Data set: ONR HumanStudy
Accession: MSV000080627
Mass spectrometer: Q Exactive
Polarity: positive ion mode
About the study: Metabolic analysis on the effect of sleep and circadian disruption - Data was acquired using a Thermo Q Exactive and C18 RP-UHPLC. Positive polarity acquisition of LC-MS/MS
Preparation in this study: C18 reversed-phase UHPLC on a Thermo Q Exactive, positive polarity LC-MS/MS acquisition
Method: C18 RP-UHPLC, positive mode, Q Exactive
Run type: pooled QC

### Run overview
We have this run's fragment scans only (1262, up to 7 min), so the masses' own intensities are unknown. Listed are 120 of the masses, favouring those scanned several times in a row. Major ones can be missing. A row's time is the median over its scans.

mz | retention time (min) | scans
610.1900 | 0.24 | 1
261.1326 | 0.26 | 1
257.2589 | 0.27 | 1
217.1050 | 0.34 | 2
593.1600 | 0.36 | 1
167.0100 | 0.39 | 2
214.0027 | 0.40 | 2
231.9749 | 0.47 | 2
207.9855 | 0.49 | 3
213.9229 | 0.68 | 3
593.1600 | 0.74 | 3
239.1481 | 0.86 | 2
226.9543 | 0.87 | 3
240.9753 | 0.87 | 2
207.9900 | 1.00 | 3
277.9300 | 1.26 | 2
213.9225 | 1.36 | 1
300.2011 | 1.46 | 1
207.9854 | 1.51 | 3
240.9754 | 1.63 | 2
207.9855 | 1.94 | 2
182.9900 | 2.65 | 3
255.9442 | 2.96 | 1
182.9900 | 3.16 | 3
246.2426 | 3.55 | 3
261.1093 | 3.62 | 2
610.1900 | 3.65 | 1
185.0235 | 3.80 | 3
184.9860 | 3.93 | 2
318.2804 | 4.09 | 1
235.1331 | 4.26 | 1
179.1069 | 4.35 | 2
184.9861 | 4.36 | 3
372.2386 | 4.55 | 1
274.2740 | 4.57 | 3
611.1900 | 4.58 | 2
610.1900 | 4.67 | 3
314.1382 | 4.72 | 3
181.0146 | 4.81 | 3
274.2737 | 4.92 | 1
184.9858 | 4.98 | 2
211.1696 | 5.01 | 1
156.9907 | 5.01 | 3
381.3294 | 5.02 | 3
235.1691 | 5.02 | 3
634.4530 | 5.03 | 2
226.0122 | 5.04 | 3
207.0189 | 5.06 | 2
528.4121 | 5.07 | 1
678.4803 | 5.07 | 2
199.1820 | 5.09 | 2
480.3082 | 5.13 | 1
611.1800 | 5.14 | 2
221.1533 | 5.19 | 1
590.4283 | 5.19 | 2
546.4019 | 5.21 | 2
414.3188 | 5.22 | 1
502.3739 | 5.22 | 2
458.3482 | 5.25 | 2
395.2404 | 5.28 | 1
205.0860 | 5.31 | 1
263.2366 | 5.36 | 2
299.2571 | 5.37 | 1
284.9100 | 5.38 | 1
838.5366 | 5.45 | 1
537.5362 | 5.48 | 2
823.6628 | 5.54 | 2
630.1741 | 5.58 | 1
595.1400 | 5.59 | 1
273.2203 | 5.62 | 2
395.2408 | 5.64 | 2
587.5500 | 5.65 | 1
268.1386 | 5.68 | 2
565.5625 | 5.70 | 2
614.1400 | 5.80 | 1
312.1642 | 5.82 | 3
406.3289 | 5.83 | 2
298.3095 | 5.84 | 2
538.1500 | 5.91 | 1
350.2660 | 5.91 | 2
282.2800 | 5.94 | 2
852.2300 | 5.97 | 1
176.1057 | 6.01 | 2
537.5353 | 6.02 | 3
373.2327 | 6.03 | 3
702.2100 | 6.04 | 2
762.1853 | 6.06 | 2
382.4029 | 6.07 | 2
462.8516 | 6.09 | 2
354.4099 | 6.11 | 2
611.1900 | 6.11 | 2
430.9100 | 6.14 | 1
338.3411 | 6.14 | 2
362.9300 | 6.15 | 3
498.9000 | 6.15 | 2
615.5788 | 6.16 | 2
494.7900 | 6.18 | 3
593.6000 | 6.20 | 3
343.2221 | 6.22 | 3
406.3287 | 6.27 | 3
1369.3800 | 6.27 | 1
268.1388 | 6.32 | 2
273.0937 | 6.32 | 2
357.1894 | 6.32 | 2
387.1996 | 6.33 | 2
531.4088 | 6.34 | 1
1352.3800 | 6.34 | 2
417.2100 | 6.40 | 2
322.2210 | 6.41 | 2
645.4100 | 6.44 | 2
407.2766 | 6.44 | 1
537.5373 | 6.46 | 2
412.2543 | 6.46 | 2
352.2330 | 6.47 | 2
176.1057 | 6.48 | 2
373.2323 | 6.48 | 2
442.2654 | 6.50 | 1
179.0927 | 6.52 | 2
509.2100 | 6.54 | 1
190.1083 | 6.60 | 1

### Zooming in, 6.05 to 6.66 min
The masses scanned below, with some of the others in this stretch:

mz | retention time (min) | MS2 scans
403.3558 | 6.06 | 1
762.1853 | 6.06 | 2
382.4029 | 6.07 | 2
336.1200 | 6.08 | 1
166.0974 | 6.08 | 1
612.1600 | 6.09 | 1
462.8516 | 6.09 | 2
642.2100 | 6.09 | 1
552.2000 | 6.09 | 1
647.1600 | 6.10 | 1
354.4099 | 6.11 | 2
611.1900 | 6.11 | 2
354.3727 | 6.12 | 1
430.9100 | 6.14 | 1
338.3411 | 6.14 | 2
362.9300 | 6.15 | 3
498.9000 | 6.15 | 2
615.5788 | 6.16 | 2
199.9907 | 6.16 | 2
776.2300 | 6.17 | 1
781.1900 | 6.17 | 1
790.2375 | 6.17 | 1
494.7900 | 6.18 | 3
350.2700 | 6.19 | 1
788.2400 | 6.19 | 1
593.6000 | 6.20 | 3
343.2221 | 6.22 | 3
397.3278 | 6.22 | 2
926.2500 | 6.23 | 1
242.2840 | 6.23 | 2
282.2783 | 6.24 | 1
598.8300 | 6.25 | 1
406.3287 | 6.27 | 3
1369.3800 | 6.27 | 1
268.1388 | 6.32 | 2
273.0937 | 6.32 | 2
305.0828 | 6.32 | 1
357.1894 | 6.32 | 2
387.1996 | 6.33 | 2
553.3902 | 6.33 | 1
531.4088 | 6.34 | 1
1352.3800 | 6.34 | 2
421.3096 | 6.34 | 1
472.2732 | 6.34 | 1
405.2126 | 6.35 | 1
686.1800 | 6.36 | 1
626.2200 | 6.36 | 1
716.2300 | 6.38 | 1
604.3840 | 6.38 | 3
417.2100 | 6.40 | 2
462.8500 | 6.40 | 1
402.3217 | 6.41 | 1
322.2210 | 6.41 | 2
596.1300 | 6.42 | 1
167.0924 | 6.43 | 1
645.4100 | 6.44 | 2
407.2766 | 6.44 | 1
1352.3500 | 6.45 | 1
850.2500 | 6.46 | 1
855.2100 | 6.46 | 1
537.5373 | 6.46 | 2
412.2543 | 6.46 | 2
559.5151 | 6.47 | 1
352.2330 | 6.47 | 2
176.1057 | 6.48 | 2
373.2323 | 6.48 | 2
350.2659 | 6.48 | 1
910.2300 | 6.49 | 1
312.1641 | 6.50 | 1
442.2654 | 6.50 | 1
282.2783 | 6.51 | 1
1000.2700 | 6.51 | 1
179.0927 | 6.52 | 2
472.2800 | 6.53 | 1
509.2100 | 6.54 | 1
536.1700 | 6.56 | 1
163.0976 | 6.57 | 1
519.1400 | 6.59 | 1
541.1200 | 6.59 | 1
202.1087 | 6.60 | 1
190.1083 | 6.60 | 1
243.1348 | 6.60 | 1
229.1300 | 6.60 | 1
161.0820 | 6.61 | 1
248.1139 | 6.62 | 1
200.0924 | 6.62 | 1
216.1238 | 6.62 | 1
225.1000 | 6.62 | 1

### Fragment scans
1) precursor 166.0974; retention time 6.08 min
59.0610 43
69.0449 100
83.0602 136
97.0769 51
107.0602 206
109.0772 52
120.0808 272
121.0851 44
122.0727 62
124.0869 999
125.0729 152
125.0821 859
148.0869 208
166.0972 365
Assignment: Ion C8H12N3O+, likely [M+H]+ of C8H11N3O; structure open.
Ranked candidates for C8H11N3O [M+H]+:
- N-(2,5-dimethylpyrimidin-4-yl)acetamide, CC(=O)Nc1nc(C)ncc1C (in silico), p=9%
- CC(=O)Nc1cnc(C)nc1C (in silico), p=4%
- CC(=O)Nc1nc(C)cnc1C (in silico), p=4%
- not listed, p=83%

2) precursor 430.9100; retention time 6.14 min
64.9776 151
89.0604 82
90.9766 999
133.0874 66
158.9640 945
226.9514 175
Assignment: Reads as salt cluster ion.

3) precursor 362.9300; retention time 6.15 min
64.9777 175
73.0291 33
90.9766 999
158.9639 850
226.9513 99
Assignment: Reads as salt cluster ion.

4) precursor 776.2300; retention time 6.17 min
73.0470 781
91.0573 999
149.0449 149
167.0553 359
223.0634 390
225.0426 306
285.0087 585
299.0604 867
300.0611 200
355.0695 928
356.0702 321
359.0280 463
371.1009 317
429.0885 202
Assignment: Reads as siloxane background ion.

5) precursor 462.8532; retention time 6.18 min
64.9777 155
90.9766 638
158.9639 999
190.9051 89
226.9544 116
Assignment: Likely salt cluster ion: C4H8O10Cl2Na6K+.

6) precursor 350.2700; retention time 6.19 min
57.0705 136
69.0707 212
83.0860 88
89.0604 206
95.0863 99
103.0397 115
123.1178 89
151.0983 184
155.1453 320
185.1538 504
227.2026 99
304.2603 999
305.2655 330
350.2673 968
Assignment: Ion formula probably C21H36NO3+. This spectrum alone may not be enough to confirm it.

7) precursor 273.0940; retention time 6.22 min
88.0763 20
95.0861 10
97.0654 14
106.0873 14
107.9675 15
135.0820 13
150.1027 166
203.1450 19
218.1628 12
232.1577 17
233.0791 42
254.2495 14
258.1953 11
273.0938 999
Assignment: No annotation.

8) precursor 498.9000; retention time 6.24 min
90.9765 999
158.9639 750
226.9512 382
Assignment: Reads as salt cluster ion.

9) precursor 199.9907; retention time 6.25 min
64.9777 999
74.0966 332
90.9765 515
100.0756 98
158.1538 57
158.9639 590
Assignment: Reads as inorganic or metal-containing ion.

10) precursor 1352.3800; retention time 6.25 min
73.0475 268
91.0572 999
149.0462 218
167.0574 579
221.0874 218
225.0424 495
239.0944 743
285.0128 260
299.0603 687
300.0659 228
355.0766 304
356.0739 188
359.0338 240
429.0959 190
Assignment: Reads as siloxane background ion.

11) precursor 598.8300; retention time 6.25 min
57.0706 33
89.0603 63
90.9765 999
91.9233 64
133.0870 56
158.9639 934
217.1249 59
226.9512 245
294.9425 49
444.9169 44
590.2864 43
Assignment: Reads as inorganic or metal-containing ion.

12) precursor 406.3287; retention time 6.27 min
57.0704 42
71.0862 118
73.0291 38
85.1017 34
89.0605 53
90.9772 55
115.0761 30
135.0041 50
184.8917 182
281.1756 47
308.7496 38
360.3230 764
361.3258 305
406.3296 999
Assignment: Ion formula probably C23H45NNaO3+. Another ion of the same compound would help confirm this.

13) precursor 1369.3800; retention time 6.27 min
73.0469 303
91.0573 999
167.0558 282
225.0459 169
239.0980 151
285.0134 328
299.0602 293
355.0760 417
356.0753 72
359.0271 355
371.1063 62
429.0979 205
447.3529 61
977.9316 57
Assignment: Reads as siloxane background ion.

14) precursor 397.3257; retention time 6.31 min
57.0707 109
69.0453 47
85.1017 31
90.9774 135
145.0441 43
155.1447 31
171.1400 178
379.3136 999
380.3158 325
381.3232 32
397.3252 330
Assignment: Mass differences fit H2O to 379.3136.

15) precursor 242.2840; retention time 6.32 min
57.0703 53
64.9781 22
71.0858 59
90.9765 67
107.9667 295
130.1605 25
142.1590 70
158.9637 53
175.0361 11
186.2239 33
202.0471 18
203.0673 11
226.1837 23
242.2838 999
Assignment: The ion is C16H36N+.

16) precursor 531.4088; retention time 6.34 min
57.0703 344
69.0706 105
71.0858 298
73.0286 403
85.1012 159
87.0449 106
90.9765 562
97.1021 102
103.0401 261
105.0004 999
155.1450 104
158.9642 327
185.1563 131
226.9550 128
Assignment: Likely Didodecyl 3,3'-sulphinylbispropionate, CCCCCCCCCCCCOC(=O)CC[S+]([O-])CCC(=O)OCCCCCCCCCCCC or a close isomer (C30H58O5S, [M+H]+).

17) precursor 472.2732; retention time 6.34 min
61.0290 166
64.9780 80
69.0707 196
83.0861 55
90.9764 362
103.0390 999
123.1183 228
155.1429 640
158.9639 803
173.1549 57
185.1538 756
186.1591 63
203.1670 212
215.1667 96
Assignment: The ion is C20H42NO11+.

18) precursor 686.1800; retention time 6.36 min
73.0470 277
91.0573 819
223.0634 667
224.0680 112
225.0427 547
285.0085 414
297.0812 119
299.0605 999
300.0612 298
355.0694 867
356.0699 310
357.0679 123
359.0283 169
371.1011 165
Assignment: Reads as siloxane background ion.

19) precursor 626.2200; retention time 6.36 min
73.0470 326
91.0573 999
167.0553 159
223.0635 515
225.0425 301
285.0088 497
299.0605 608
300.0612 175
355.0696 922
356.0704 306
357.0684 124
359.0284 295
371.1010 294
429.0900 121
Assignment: Reads as siloxane background ion.

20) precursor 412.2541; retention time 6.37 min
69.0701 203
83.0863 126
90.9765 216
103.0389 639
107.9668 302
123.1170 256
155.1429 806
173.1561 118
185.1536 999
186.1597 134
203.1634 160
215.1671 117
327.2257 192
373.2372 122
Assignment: Ion C18H38NO9+, likely [M+NH4]+ of C18H34O9; structure open.

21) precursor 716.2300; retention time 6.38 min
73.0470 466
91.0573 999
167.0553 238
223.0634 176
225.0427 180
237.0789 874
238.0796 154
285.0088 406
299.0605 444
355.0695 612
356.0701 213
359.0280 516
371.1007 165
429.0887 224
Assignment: Reads as siloxane background ion.

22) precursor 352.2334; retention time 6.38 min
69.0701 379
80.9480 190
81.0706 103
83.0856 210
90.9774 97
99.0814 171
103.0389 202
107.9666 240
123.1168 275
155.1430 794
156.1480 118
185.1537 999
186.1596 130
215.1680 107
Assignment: Ion C16H34NO7+, likely [M+NH4]+ of C16H30O7; structure open. Class: Carboxylic acids and derivatives.

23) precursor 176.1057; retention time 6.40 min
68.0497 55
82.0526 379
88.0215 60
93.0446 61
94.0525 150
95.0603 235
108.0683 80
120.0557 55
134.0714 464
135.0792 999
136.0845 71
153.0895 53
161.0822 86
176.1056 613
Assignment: The ion is C9H15NNaO+. Another ion of the same compound would help confirm this.

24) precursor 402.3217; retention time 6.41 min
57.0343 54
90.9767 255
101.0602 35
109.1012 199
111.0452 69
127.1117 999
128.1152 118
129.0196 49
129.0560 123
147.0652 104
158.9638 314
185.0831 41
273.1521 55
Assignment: Ion C22H44NO5+, likely [M+NH4]+ of C22H40O5; structure open.

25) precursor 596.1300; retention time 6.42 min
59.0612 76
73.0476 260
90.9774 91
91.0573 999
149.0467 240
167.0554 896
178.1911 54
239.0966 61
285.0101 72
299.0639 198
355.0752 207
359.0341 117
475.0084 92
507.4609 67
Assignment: Reads as siloxane background ion.

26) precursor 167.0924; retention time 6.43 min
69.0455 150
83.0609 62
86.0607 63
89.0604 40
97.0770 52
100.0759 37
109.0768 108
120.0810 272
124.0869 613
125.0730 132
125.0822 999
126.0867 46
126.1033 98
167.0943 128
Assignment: Ion C7H11N4O+, likely [M+H]+ of C7H10N4O; structure open. Class: Organonitrogen compounds.
Ranked candidates for C7H10N4O [M+H]+:
- CC(=O)Nc1nc(C)nc(C)n1 (in silico), p=6%
- CC(=O)Nc1nnc(C)c(C)n1 (in silico), p=5%
- N-[6-(methylamino)pyrimidin-4-yl]acetamide, CNc1cc(NC(C)=O)ncn1, p=4%
- not listed, p=85%

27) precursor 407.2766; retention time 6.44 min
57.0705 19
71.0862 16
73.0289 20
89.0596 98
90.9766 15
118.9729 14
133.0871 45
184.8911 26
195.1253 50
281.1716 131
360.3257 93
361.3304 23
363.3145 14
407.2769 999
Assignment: Comes out with scan 24, and together they fit one molecule, C22H40O5, as [M+NH4]+ there and [M+Na]+ here. The ion is then C22H40NaO5+.

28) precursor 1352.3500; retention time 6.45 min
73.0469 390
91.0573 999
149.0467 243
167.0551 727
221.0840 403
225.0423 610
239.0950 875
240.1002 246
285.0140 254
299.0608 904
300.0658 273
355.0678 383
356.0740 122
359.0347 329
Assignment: Reads as siloxane background ion.

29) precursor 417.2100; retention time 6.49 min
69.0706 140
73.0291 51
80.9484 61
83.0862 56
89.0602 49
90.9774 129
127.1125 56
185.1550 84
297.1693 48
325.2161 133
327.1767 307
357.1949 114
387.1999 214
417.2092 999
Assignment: Comes out with scan 20, and together they fit one molecule, C18H34O9, as [M+NH4]+ there and [M+Na]+ here. The ion is then C18H34NaO9+.

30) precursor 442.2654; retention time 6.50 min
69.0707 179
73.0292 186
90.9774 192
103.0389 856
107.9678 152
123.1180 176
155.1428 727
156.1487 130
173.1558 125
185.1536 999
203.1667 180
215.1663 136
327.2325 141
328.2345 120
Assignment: Ion C19H40NO10+, likely [M+NH4]+ of C19H36O10; structure open.

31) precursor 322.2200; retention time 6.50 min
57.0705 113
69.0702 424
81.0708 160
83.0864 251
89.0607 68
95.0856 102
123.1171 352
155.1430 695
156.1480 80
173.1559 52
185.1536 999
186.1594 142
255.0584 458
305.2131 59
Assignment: Ion C15H32NO6+, likely [M+NH4]+ of C15H28O6; structure open.
Ranked candidates for C15H28O6 [M+NH4]+:
- 9-(acetyloxymethoxy)nonoxymethyl acetate, CC(=O)OCOCCCCCCCCCOCOC(C)=O, p=24%
- not listed, p=76%

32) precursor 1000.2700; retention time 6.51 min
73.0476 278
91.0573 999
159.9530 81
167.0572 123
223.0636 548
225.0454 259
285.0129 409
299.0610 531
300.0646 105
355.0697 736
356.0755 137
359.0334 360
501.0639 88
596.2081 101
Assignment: Reads as siloxane background ion.

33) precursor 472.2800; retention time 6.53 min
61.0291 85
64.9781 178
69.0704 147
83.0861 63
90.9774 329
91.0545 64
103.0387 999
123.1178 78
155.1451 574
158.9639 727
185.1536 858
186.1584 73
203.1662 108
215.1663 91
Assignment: Ion formula probably C20H42NO11+. A better scan would help confirm this.

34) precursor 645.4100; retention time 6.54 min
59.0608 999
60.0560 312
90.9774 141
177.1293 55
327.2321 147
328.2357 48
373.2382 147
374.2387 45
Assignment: The ion is C36H57N2O8+. Another ion of the same compound would help confirm this.

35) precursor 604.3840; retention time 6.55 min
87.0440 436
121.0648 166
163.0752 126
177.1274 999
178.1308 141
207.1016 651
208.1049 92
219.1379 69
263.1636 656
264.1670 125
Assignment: Tentatively Cc1cc(CCC(=O)OCCOCCOCCOC(=O)CCc2cc(C)c(O)c(C(C)(C)C)c2)cc(C(C)(C)C)c1O (C34H50O8, [M+NH4]+). Class: Benzene and substituted derivatives.
Ranked candidates for C34H50O8 [M+NH4]+:
- Cc1cc(CCC(=O)OCCOCCOCCOC(=O)CCc2cc(C)c(O)c(C(C)(C)C)c2)cc(C(C)(C)C)c1O, p=65%
- not listed, p=35%

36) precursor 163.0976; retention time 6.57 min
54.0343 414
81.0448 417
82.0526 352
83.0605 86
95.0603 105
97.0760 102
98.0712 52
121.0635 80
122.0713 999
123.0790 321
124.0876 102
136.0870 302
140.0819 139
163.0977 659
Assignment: The ion is C8H11N4+.

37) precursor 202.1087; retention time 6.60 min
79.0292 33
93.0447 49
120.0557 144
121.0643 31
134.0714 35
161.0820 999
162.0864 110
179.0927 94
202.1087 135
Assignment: The ion is C10H12N5+.

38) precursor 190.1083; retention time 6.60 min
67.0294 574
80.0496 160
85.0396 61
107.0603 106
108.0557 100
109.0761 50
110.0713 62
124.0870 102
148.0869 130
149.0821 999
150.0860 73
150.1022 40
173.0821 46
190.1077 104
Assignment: The ion is C9H12N5+.

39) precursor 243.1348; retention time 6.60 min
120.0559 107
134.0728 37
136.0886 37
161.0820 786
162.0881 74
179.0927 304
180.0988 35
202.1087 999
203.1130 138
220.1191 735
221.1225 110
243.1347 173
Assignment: The ion is C12H15N6+. Another ion of the same compound would help confirm this.

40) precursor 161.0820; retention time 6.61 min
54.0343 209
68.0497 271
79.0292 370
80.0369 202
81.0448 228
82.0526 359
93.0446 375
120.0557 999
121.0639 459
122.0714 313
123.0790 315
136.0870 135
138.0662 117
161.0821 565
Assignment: The ion is C8H9N4+.

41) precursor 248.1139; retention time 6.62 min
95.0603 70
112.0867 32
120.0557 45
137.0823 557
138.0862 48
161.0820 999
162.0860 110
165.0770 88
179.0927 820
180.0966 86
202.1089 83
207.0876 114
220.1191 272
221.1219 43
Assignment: Ion formula probably C11H14N5O2+.

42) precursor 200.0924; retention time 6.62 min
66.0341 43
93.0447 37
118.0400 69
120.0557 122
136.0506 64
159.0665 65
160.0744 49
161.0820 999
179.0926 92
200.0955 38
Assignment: Ion formula probably C10H10N5+. This spectrum alone may not be enough to confirm it.

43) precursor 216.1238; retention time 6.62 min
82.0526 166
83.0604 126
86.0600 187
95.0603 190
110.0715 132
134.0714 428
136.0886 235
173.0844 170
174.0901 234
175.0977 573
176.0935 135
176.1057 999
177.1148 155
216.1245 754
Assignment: Tentative formulas, best first: C10H18NO4+ 0.55.

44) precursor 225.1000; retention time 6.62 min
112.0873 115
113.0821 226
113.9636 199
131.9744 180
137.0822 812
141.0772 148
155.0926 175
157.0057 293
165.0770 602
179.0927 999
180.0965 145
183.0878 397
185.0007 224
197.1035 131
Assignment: Ion C9H13N4O3+, likely [M+H]+ of C9H12N4O3; structure open.

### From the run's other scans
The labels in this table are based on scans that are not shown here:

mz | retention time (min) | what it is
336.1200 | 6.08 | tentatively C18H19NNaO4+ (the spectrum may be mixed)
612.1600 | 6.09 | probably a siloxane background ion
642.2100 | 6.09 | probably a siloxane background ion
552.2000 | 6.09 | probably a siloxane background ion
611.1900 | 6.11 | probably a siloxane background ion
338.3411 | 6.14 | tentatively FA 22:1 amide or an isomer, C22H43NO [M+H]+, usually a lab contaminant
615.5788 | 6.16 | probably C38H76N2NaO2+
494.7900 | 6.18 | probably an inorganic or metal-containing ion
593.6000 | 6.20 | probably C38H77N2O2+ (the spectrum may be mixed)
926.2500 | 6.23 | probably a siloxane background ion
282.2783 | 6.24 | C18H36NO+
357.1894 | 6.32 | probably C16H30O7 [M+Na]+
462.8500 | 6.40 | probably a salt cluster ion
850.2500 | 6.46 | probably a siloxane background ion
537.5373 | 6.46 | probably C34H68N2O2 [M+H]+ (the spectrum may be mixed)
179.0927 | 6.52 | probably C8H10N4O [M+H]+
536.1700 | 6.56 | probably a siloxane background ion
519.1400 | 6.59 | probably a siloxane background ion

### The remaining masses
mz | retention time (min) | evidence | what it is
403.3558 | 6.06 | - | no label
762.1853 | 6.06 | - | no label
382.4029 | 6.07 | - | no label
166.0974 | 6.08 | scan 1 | probably C8H11N3O [M+H]+
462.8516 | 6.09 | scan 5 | probably a salt cluster ion
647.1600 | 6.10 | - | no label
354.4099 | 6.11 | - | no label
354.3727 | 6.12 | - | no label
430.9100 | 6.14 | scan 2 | probably a salt cluster ion
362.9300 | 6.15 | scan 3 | probably a salt cluster ion
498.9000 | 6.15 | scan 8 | probably a salt cluster ion
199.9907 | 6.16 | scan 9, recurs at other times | probably an inorganic or metal-containing ion (perhaps background, or a peak's tail)
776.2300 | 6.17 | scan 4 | probably a siloxane background ion
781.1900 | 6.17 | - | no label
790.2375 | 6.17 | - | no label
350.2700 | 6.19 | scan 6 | tentatively C21H36NO3+
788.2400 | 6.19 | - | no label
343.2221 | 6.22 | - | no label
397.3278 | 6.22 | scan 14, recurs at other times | no label (perhaps background, or a peak's tail)
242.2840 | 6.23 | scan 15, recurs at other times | probably C16H36N+ (perhaps background, or a peak's tail)
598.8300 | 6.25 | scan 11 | probably an inorganic or metal-containing ion
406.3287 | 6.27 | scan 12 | tentatively C23H45NNaO3+
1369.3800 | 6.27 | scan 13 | probably a siloxane background ion
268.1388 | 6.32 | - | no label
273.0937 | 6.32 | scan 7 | no label
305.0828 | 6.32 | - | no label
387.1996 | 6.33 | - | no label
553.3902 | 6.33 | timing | probably [M+Na]+ of the molecule that gives 531.4088 (likely Didodecyl 3,3'-sulphinylbispropionate or an isomer), usually a lab contaminant
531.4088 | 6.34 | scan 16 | likely Didodecyl 3,3'-sulphinylbispropionate or an isomer, C30H58O5S [M+H]+, usually a lab contaminant
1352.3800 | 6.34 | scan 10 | probably a siloxane background ion
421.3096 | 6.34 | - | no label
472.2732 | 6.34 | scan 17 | C20H42NO11+
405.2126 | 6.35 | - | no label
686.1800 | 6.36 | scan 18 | probably a siloxane background ion
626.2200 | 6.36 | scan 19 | probably a siloxane background ion
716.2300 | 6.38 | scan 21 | probably a siloxane background ion
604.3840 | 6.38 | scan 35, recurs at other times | tentatively Cc1cc(CCC(=O)OCCOCCOCCOC(=O)CCc2cc(C)c(O)c(C(C)(C)C)c2)cc(C(C)(C)C)c1O, C34H50O8 [M+NH4]+, usually a lab contaminant (perhaps background, or a peak's tail)
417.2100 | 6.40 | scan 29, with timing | probably [M+Na]+ of the molecule that gives 412.2543 (C18H34O9)
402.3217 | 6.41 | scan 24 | probably C22H40O5 [M+NH4]+
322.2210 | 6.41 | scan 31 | probably C15H28O6 [M+NH4]+
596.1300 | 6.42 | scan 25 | probably a siloxane background ion
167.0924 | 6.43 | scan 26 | probably C7H10N4O [M+H]+
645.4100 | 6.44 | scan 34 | probably C36H57N2O8+
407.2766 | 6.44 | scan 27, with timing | probably [M+Na]+ of the molecule that gives 402.3217 (C22H40O5)
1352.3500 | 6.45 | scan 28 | probably a siloxane background ion
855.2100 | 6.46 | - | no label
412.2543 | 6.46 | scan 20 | probably C18H34O9 [M+NH4]+
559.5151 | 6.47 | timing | probably [M+Na]+ of the molecule that gives 537.5373 (C34H68N2O2)
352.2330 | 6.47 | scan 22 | probably C16H30O7 [M+NH4]+
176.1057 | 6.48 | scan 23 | probably C9H15NNaO+
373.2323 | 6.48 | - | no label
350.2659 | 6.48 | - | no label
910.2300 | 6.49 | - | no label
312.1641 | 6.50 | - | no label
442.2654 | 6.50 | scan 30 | probably C19H36O10 [M+NH4]+
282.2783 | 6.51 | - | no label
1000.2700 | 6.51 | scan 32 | probably a siloxane background ion
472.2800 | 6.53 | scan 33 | tentatively C20H42NO11+
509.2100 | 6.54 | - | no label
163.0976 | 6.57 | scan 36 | C8H11N4+
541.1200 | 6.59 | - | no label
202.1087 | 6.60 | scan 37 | C10H12N5+
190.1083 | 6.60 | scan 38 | C9H12N5+
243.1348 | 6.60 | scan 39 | probably C12H15N6+
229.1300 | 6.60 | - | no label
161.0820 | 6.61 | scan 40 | C8H9N4+
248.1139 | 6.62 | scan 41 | tentatively C11H14N5O2+
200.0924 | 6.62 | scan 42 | tentatively C10H10N5+
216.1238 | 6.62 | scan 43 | no label
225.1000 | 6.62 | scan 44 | probably C9H12N4O3 [M+H]+

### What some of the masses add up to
- At 6.34 min, 2 masses probably come from one molecule, likely Didodecyl 3,3'-sulphinylbispropionate or an isomer (C30H58O5S), usually a lab contaminant: 531.4088 [M+H]+ and 553.3902 [M+Na]+.
- At 6.41 min, 2 masses probably come from one molecule, C22H40O5: 402.3217 [M+NH4]+ and 407.2766 [M+Na]+.
- At 6.46 min, 2 masses probably come from one molecule, C34H68N2O2: 537.5373 [M+H]+ and 559.5151 [M+Na]+.
- At 6.46 min, 2 masses probably come from one molecule, C18H34O9: 412.2543 [M+NH4]+ and 417.2100 [M+Na]+.